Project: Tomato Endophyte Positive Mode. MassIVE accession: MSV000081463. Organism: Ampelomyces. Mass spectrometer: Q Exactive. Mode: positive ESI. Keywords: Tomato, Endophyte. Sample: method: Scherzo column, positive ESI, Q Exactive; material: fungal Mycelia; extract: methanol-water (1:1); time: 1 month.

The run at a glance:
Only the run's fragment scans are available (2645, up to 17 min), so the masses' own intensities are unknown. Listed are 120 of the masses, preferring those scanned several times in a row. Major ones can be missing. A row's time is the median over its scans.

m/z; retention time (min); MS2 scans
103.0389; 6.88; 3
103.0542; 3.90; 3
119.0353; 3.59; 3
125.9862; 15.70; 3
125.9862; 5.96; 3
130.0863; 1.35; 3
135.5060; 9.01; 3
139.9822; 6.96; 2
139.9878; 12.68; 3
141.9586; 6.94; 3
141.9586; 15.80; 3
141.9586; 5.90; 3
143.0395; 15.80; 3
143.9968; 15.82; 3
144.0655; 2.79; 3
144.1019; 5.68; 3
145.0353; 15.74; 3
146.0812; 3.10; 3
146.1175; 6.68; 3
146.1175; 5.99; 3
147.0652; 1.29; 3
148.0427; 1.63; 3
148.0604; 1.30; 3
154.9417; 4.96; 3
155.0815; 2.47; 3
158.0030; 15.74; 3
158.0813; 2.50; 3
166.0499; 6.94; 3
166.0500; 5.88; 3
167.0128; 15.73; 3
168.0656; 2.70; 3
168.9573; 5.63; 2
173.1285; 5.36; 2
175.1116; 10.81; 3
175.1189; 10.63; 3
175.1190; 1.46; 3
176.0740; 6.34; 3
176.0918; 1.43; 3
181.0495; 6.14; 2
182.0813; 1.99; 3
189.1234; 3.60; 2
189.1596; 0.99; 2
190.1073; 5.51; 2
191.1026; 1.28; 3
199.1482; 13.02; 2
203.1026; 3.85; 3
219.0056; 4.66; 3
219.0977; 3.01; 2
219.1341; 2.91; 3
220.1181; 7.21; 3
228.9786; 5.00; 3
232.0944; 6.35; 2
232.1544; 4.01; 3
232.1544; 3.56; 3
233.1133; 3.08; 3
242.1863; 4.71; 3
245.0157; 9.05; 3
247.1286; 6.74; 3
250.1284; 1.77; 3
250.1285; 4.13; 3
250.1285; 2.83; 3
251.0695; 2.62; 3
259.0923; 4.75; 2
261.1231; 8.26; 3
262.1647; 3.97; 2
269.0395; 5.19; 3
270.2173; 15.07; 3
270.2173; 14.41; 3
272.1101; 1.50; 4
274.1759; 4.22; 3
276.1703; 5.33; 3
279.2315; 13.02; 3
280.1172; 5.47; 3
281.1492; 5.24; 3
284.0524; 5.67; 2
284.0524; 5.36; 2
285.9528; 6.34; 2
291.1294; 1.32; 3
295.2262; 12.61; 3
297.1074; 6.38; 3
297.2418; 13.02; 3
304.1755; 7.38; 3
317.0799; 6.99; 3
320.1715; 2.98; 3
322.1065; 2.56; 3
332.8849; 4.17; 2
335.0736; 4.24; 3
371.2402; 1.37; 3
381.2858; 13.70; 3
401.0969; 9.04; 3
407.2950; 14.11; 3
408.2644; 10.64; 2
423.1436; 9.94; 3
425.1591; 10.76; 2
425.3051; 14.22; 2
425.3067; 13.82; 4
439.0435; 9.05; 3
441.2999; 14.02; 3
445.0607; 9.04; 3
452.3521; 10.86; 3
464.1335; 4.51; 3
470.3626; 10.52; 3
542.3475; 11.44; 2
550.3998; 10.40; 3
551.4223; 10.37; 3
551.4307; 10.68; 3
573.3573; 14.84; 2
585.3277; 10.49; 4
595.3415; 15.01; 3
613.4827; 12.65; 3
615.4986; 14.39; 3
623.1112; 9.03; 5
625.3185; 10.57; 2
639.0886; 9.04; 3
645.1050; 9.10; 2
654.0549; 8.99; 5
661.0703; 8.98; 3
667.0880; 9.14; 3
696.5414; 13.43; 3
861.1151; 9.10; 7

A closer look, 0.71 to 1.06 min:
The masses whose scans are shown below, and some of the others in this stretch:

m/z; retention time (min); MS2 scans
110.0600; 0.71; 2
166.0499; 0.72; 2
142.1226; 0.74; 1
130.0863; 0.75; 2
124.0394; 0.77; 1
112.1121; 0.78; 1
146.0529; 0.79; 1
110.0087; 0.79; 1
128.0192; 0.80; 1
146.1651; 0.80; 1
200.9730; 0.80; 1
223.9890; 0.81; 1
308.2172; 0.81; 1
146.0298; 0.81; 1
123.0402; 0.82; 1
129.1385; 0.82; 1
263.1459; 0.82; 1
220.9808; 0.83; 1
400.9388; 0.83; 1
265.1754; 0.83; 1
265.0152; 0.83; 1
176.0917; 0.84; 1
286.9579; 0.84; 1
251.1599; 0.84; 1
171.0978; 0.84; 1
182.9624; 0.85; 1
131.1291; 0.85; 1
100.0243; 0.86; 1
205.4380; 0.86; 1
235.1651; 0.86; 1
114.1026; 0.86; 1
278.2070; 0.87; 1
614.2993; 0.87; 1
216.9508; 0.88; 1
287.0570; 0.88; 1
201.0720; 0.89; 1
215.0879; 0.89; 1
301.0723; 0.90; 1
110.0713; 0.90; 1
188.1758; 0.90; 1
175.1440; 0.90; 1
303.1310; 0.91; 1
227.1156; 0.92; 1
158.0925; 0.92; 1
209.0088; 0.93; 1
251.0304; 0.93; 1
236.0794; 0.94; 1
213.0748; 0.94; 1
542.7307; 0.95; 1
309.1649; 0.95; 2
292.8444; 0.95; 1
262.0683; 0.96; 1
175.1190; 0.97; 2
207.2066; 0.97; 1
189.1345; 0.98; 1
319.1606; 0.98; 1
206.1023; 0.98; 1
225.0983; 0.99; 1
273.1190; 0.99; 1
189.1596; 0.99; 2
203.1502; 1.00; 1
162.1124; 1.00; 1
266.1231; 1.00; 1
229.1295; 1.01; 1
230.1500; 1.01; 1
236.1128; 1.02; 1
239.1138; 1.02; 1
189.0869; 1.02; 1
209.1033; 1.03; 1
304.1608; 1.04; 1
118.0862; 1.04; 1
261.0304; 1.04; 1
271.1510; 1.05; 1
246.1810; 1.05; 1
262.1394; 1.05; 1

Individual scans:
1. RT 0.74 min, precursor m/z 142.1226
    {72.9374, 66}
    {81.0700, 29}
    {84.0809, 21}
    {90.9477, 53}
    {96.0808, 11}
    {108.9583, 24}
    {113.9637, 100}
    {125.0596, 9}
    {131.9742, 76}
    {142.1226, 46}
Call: Reads as inorganic or metal-containing ion.

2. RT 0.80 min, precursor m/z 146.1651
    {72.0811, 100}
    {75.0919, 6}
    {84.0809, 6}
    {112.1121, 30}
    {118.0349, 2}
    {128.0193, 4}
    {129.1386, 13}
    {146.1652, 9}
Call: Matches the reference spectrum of spermidine. Formula C7H19N3, ion [M+H]+, structure NCCCCNCCCN. Compound class: Organic nitrogen compounds / Organonitrogen compounds.
Peak assignments: 72.0811 C4H10N+ loss of C3H10N2; 75.0919 C3H11N2+ loss of C4H9N; 129.1386 C7H17N2+ loss of NH3; 146.1652 C7H20N3+ precursor

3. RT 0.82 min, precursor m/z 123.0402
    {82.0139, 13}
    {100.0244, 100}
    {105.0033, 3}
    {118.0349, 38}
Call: Reads as magnesium adduct ion (MgC4H7N2O+).

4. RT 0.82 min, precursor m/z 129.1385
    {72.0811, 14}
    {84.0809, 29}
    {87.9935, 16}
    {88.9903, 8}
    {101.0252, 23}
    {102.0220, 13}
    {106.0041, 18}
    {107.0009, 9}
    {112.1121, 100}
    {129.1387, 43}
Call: Elutes with scan 2, and together they fit one molecule, C7H19N3, as [M+H]+ there and [M+H-NH3]+ here. The ion is then C7H17N2+.
Peak assignments: 72.0811 C4H10N+ loss of C3H7N; 84.0809 C5H10N+ loss of C2H7N; 112.1121 C7H14N+ loss of NH3; 129.1387 C7H17N2+ precursor
Candidates for C7H16N2 [M+H]+, with the chance of each: 3-pyrrolidin-1-ylpropan-1-amine, NCCCN1CCCC1, p=12%; 1,5-diazonane, C1CCNCCCNC1, p=5%; none of these, p=83%

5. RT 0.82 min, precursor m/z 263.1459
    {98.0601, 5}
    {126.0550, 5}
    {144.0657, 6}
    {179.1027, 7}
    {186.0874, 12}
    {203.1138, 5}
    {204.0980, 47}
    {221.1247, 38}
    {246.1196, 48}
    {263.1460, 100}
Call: Tentatively Streptidine, NC(N)=NC1C(O)C(O)C(O)C(N=C(N)N)C1O (C8H18N6O4, [M+H]+). Likely class: Organooxygen compounds.
Peak assignments: 98.0601 C5H8NO+; 179.1027 C6H15N2O4+ loss of C2H4N4; 186.0874 C7H12N3O3+ loss of CH7N3O; 203.1138 C7H15N4O3+ loss of CH4N2O; 204.0980 C7H14N3O4+ loss of CH5N3; 221.1247 C7H17N4O4+ loss of CH2N2; 246.1196 C8H16N5O4+ loss of NH3; 263.1460 C8H19N6O4+ precursor
Candidates for C8H18N6O4 [M+H]+, with the chance of each: Streptidine, NC(N)=NC1C(O)C(O)C(O)C(N=C(N)N)C1O, p=54%; NN=CNC1C(O)C(O)C(O)C(N=C(N)N)C1O, p=5%; none of these, p=41%

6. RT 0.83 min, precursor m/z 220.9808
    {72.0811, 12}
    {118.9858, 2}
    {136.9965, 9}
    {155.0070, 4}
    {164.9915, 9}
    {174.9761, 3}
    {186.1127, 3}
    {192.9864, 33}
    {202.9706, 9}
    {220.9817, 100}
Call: Reads as inorganic or metal-containing ion. A better scan would help confirm this.

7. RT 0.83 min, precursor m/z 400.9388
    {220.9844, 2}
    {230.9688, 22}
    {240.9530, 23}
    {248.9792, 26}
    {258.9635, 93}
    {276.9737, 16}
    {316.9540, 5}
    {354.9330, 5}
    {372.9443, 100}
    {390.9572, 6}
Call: Reads as inorganic or metal-containing ion.

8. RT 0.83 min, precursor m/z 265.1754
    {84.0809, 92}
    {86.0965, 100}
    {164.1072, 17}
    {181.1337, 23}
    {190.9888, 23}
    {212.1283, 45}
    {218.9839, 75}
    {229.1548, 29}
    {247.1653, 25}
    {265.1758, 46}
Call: Likely formula C11H24N2O5 ([M+H]+, ion C11H25N2O5+). Likely class: Organooxygen compounds.
Peak assignments: 84.0809 C5H10N+; 86.0965 C5H12N+; 164.1072 C10H14NO+; 181.1337 C10H17N2O+; 212.1283 C11H18NO3+ loss of 2 H2O + NH3; 229.1548 C11H21N2O3+ loss of 2 H2O; 247.1653 C11H23N2O4+ loss of H2O; 265.1758 C11H25N2O5+ precursor
Candidates for C11H24N2O5 [M+H]+, with the chance of each: NCCCCCNCC(=O)C(O)C(O)C(O)CO (in silico), p=11%; NCCCCCNC(C=O)C(O)C(O)C(O)CO (in silico), p=3%; none of these, p=86%

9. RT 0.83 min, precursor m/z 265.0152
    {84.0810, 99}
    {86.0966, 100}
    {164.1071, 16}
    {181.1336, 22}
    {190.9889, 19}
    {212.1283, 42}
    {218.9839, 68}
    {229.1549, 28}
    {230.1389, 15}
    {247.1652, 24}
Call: Formula: undetermined. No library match.

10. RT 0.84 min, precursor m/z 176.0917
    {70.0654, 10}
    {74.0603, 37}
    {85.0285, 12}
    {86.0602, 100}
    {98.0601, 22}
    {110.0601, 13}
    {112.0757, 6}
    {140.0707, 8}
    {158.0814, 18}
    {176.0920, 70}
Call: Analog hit: Glucosamine | NC1C(O)OC(CO)C(O)C1O | [M+H-H2O]+ | delta +14.0157 | +CH2. That gives C7H14NO4+. Suggests one more CH2 (methylated form or homolog).
Peak assignments: 70.0654 C4H8N+; 74.0603 C3H8NO+; 85.0285 C4H5O2+ loss of C3H9NO2; 86.0602 C4H8NO+ loss of C3H6O3; 98.0601 C5H8NO+ loss of C2H6O3; 110.0601 C6H8NO+; 112.0757 C6H10NO+ loss of CH2O2 + H2O; 140.0707 C7H10NO2+ loss of 2 H2O; 158.0814 C7H12NO3+ loss of H2O; 176.0920 C7H14NO4+ precursor

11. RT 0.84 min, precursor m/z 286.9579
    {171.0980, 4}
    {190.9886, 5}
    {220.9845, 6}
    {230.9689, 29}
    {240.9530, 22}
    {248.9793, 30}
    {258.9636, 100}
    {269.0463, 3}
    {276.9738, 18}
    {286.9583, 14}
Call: Reads as inorganic or metal-containing ion.

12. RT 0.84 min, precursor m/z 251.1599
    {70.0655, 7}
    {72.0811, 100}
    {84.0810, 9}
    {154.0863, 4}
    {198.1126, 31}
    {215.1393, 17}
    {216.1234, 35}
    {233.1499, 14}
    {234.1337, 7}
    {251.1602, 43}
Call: Likely formula C10H22N2O5 ([M+H]+, ion C10H23N2O5+). Likely class: Organooxygen compounds.
Peak assignments: 70.0655 C4H8N+; 72.0811 C4H10N+; 84.0810 C5H10N+; 154.0863 C8H12NO2+; 198.1126 C10H16NO3+ loss of 2 H2O + NH3; 215.1393 C10H19N2O3+ loss of 2 H2O; 216.1234 C10H18NO4+ loss of H2O + NH3; 233.1499 C10H21N2O4+ loss of H2O; 234.1337 C10H20NO5+ loss of NH3; 251.1602 C10H23N2O5+ precursor
Candidates for C10H22N2O5 [M+H]+, with the chance of each: NCCCCNCC(=O)C(O)C(O)C(O)CO (in silico), p=5%; NCCCCNC1C(O)OC(CO)C(O)C1O (in silico), p=4%; NCCCCNCC1(O)OC(CO)C(O)C1O (in silico), p=4%; NCCCCNC(C=O)C(O)C(O)C(O)CO (in silico), p=3%; none of these, p=84%

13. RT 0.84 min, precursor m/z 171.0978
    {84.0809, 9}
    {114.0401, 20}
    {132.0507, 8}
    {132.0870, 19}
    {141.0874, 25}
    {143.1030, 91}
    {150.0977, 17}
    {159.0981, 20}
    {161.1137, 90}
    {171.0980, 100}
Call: Reads as magnesium adduct ion (MgC6H15N2O2+).

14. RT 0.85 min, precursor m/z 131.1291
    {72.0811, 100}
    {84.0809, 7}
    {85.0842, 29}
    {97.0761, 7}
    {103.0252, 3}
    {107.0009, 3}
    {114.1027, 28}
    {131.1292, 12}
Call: [M+H]+ of C5H14N4, probably Agmatine, N=C(N)NCCCCN. Likely class: Organonitrogen compounds.
Peak assignments: 72.0811 C4H10N+ loss of CH5N3; 114.1027 C5H12N3+ loss of NH3; 131.1292 C5H15N4+ precursor
Candidates for C5H14N4 [M+H]+, with the chance of each: Agmatine, N=C(N)NCCCCN, p=85%; none of these, p=15%

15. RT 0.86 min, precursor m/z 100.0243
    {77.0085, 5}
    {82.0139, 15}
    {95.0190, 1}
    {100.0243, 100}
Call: Reads as magnesium adduct ion (MgC2H6NO2+).

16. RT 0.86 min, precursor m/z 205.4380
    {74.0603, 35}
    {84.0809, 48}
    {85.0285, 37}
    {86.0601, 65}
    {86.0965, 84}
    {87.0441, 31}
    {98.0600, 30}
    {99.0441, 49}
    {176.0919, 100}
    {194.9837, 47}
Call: Formula: undetermined. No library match.

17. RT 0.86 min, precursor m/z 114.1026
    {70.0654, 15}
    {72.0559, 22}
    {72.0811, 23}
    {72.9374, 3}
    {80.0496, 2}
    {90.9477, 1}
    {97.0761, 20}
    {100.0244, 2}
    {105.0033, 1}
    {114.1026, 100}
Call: Appears at about the same time as scan 14, and together they fit one molecule, C5H14N4, as [M+H]+ there and [M+H-NH3]+ here. That would make the ion C5H12N3+.
Peak assignments: 70.0654 C4H8N+ loss of CH4N2; 72.0811 C4H10N+ loss of CH2N2; 97.0761 C5H9N2+ loss of NH3; 114.1026 C5H12N3+ precursor

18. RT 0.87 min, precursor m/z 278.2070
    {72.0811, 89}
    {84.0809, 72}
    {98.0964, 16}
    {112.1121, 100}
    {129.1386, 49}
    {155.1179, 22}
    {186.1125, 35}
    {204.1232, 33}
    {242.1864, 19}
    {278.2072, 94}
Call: Likely formula C12H27N3O4 ([M+H]+, ion C12H28N3O4+).
Peak assignments: 72.0811 C4H10N+; 84.0809 C5H10N+; 98.0964 C6H12N+; 112.1121 C7H14N+; 129.1386 C7H17N2+; 186.1125 C9H16NO3+; 204.1232 C9H18NO4+ loss of C3H10N2; 242.1864 C12H24N3O2+ loss of 2 H2O; 278.2072 C12H28N3O4+ precursor

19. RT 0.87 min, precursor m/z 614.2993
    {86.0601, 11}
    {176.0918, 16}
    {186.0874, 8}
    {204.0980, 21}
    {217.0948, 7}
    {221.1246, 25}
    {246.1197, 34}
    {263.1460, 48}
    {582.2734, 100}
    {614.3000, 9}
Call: Neutral losses: CH4O to 582.2734. Low-mass fragments fit 86.0601 C4H8NO+. Formula: undetermined. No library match.

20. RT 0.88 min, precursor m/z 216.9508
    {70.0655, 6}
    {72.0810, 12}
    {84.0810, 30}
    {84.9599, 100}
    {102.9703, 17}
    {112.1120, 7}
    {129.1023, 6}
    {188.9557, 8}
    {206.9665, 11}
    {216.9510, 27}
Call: Reads as inorganic or metal-containing ion.

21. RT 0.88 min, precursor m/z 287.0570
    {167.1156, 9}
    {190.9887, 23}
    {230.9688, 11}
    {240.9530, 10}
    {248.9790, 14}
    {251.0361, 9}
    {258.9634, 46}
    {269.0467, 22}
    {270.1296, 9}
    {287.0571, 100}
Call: Neutral losses: H2O to 269.0467, 2 H2O to 251.0361. Formula: undetermined. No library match.

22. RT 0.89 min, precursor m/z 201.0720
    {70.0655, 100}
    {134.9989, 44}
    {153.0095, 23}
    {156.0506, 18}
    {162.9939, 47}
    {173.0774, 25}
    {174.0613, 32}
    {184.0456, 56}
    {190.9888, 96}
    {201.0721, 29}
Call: Neutral losses: NH3 to 184.0456, HCN to 174.0613, CO to 173.0774, CH3NO to 156.0506. Formula: undetermined. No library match.

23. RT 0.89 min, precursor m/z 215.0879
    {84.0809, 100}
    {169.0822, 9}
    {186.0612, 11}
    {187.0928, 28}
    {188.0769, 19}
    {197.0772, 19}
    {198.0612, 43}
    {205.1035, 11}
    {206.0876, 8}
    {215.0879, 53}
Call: Neutral losses: NH3 to 198.0612, H2O to 197.0772, HCN to 188.0769, CO to 187.0928. Formula: undetermined. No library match.

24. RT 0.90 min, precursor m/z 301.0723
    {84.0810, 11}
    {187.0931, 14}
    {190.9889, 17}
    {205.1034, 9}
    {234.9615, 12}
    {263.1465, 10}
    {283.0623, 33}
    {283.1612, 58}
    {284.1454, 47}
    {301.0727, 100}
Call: Neutral losses: H2O to 283.0623. Low-mass fragments fit 84.0810 C5H10N+. Possible markers: 84.0810 (lysine or pipecolate immonium). Formula: undetermined. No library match.

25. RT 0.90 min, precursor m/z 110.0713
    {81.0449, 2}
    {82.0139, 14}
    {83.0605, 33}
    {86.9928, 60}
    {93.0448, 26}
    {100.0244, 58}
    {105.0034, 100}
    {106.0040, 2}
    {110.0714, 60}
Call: Composition C5H8N3+; not identified further. Possibly formed in the source. Some main peaks are unassigned, so the spectrum may be mixed.

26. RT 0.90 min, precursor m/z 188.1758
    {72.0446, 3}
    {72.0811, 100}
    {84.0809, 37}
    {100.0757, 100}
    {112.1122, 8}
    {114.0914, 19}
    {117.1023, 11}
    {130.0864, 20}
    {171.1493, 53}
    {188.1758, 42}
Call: Level 2: N1-Acetylspermidine | C9H21N3O | [M+H]+ | CC(=O)NCCCNCCCCN. Compound class: Organic acids and derivatives > Carboximidic acids and derivatives.
Peak assignments: 72.0446 C3H6NO+; 72.0811 C4H10N+; 84.0809 C5H10N+; 100.0757 C5H10NO+ loss of C4H12N2; 112.1122 C7H14N+ loss of C2H8N2O; 114.0914 C6H12NO+ loss of C3H10N2; 117.1023 C5H13N2O+ loss of C4H9N; 171.1493 C9H19N2O+ loss of NH3; 188.1758 C9H22N3O+ precursor

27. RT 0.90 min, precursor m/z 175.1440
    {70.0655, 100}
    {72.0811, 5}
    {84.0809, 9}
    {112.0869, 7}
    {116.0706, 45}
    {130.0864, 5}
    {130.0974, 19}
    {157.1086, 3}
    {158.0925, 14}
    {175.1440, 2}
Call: Composition C8H19N2O2+; not identified further. Likely class: Carboxylic acids and derivatives.
Peak assignments: 70.0655 C4H8N+; 72.0811 C4H10N+; 84.0809 C5H10N+ loss of C3H9NO2; 116.0706 C5H10NO2+ loss of C3H9N; 130.0864 C6H12NO2+ loss of C2H7N; 175.1440 C8H19N2O2+ precursor

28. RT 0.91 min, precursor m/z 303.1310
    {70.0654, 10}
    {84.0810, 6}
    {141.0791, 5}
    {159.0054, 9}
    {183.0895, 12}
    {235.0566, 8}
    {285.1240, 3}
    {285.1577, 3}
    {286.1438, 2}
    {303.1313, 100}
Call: Elutes with scan 8, and together they fit one molecule, C11H24N2O5, as [M+H]+ there and [M+K]+ here. That would make the ion C11H24KN2O5+.
Peak assignments: 70.0654 C4H8N+; 84.0810 C5H10N+; 141.0791 C5H14KN2+; 159.0054 C4H8KO4+; 183.0895 C7H16KN2O+; 303.1313 C11H24KN2O5+ precursor

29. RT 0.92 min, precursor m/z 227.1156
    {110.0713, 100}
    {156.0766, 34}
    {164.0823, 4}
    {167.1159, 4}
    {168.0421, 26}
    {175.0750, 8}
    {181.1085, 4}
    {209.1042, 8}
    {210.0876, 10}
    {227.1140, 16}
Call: Composition C9H20KN2O2+; not identified further. This ion alone may not settle the call.

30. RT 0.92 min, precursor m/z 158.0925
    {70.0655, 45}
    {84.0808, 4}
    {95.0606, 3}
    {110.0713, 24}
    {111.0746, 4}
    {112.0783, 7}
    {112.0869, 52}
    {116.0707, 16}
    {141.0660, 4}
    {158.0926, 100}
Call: Likely formula C6H11N3O2 ([M+H]+, ion C6H12N3O2+). Likely class: Carboxylic acids and derivatives.
Peak assignments: 70.0655 C4H8N+ loss of C2H4N2O2; 84.0808 C5H10N+ loss of CH2N2O2; 95.0606 C5H7N2+ loss of CH5NO2; 110.0713 C5H8N3+ loss of CH4O2; 112.0869 C5H10N3+ loss of CH2O2; 116.0707 C5H10NO2+ loss of CH2N2; 141.0660 C6H9N2O2+ loss of NH3; 158.0926 C6H12N3O2+ precursor
Candidates for C6H11N3O2 [M+H]+, with the chance of each: 2-amino-5-(cyanoamino)pentanoic acid, N#CNCCCC(N)C(=O)O, p=30%; NC1=NCCCC(C(=O)O)N1, p=23%; 2-amino-2-(propyliminomethylimino)acetic acid, CCCN=CN=C(N)C(=O)O, p=4%; none of these, p=43%

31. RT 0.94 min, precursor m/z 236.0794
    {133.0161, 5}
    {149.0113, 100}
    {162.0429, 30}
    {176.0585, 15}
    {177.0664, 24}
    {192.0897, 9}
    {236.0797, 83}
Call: Best ion formula, uncertain: C9H15KN3O2+. This ion alone may not settle the call.
Peak assignments: 133.0161 C5H6KN2+; 149.0113 C5H6KN2O+ loss of C4H9NO; 162.0429 C6H9KN3+ loss of C3H6O2; 176.0585 C7H11KN3+ loss of C2H4O2; 192.0897 C8H15KN3+ loss of CO2; 236.0797 C9H15KN3O2+ precursor

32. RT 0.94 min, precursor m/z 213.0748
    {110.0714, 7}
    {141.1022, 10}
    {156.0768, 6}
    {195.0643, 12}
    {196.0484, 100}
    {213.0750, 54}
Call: Likely formula C9H10N4O ([M+Na]+, ion C9H10N4NaO+). A better scan would help confirm this.
Peak assignments: 110.0714 C5H8N3+; 195.0643 C9H8N4Na+ loss of H2O; 196.0484 C9H7N3NaO+ loss of NH3; 213.0750 C9H10N4NaO+ precursor

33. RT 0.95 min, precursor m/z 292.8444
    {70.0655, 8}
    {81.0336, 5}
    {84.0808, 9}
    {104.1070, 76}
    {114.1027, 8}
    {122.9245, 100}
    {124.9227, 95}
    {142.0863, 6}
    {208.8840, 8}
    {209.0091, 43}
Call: Reads as inorganic or metal-containing ion.

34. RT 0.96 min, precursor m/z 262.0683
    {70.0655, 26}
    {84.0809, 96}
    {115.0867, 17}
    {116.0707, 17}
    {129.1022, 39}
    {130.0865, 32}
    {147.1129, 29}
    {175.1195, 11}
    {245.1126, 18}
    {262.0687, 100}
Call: Low-mass fragments fit 129.1022 C6H13N2O+, 116.0707 C5H10NO2+, 115.0867 C5H11N2O+, 84.0809 C5H10N+, 70.0655 C4H8N+. Possible markers: 84.0809 (lysine or pipecolate immonium), 70.0655 (proline immonium). Formula candidates: C9H16N3O2S2+, score 0.15. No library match.

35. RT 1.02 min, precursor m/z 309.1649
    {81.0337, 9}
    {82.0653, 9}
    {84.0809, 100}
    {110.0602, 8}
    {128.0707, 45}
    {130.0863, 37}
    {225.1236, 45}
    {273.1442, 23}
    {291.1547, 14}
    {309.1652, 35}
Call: Level 2: fructosyl-lysine | C12H24N2O7 | [M+H]+ | NC(CCCCNCC(=O)C(O)C(O)C(O)CO)C(=O)O. Compound class: Organic acids and derivatives > Carboxylic acids and derivatives.
Peak assignments: 81.0337 C5H5O+; 82.0653 C5H8N+; 84.0809 C5H10N+; 110.0602 C6H8NO+; 128.0707 C6H10NO2+; 130.0863 C6H12NO2+; 225.1236 C11H17N2O3+; 273.1442 C12H21N2O5+ loss of 2 H2O; 291.1547 C12H23N2O6+ loss of H2O; 309.1652 C12H25N2O7+ precursor

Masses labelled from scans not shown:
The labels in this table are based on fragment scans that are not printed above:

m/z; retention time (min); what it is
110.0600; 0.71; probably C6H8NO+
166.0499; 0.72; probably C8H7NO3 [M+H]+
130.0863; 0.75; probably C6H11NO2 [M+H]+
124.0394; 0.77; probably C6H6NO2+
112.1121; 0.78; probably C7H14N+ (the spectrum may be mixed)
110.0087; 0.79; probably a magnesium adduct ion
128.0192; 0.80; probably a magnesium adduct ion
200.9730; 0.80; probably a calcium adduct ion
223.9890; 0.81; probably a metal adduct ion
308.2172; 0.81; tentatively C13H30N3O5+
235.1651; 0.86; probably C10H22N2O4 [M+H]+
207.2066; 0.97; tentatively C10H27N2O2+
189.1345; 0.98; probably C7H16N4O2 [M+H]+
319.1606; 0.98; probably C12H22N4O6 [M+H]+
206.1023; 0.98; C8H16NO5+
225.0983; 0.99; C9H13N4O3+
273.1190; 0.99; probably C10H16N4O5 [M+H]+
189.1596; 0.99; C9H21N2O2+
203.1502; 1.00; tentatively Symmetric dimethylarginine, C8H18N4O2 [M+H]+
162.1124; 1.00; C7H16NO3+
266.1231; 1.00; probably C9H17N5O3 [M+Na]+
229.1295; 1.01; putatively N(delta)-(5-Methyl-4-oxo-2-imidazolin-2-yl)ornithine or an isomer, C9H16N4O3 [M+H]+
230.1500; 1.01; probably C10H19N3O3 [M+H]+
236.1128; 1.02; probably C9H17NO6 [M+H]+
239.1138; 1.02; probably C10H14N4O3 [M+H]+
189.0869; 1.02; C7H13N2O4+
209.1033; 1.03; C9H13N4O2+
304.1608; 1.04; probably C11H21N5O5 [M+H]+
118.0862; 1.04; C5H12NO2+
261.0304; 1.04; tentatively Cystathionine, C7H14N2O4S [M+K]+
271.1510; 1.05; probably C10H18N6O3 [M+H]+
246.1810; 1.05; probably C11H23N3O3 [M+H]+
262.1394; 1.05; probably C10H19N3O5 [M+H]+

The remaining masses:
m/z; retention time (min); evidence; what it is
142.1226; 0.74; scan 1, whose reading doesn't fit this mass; not assigned
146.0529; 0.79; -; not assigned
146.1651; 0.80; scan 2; putatively spermidine, C7H19N3 [M+H]+
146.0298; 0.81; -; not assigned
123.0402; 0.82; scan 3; probably a magnesium adduct ion
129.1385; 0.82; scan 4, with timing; probably [M+H-NH3]+ of the molecule that gives 146.1651 (putatively spermidine)
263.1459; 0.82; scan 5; tentatively Streptidine, C8H18N6O4 [M+H]+
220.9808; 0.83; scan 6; probably an inorganic or metal-containing ion
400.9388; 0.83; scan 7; probably an inorganic or metal-containing ion
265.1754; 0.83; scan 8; probably C11H24N2O5 [M+H]+
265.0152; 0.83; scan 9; not assigned
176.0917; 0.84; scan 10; C7H14NO4+
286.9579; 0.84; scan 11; probably an inorganic or metal-containing ion
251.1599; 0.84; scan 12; probably C10H22N2O5 [M+H]+
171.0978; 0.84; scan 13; probably a magnesium adduct ion
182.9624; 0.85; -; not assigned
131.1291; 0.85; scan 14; likely Agmatine, C5H14N4 [M+H]+
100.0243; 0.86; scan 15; probably a magnesium adduct ion
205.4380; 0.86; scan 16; not assigned
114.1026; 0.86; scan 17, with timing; probably [M+H-NH3]+ of the molecule that gives 131.1291 (likely Agmatine)
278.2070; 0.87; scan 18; probably C12H27N3O4 [M+H]+
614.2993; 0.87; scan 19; not assigned
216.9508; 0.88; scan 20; probably an inorganic or metal-containing ion
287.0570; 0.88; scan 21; not assigned
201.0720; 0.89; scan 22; not assigned
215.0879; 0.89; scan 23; not assigned
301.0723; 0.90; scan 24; not assigned
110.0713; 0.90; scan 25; probably C5H8N3+ (the spectrum may be mixed)
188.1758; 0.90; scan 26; putatively N1-Acetylspermidine, C9H21N3O [M+H]+
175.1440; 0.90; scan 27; C8H19N2O2+
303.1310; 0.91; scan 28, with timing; probably [M+K]+ of the molecule that gives 265.1754 (C11H24N2O5)
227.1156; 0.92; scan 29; probably C9H20KN2O2+
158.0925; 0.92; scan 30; probably C6H11N3O2 [M+H]+
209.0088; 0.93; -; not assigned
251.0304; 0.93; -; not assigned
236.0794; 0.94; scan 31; tentatively C9H15KN3O2+
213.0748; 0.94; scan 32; probably C9H10N4O [M+Na]+
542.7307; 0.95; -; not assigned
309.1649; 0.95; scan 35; putatively fructosyl-lysine, C12H24N2O7 [M+H]+
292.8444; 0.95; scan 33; probably an inorganic or metal-containing ion
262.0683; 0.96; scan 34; not assigned
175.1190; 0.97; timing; probably [M+NH4]+ of the molecule that gives 158.0925 (C6H11N3O2)

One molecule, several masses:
- At 0.80 min, 2 masses probably come from one molecule, putatively spermidine (C7H19N3): 146.1651 [M+H]+ and 129.1385 [M+H-NH3]+.
- At 0.83 min, 2 masses probably come from one molecule, C11H24N2O5: 265.1754 [M+H]+ and 303.1310 [M+K]+.
- At 0.85 min, 2 masses probably come from one molecule, likely Agmatine (C5H14N4): 131.1291 [M+H]+ and 114.1026 [M+H-NH3]+.
- At 0.92 min, 2 masses probably come from one molecule, C6H11N3O2: 158.0925 [M+H]+ and 175.1190 [M+NH4]+.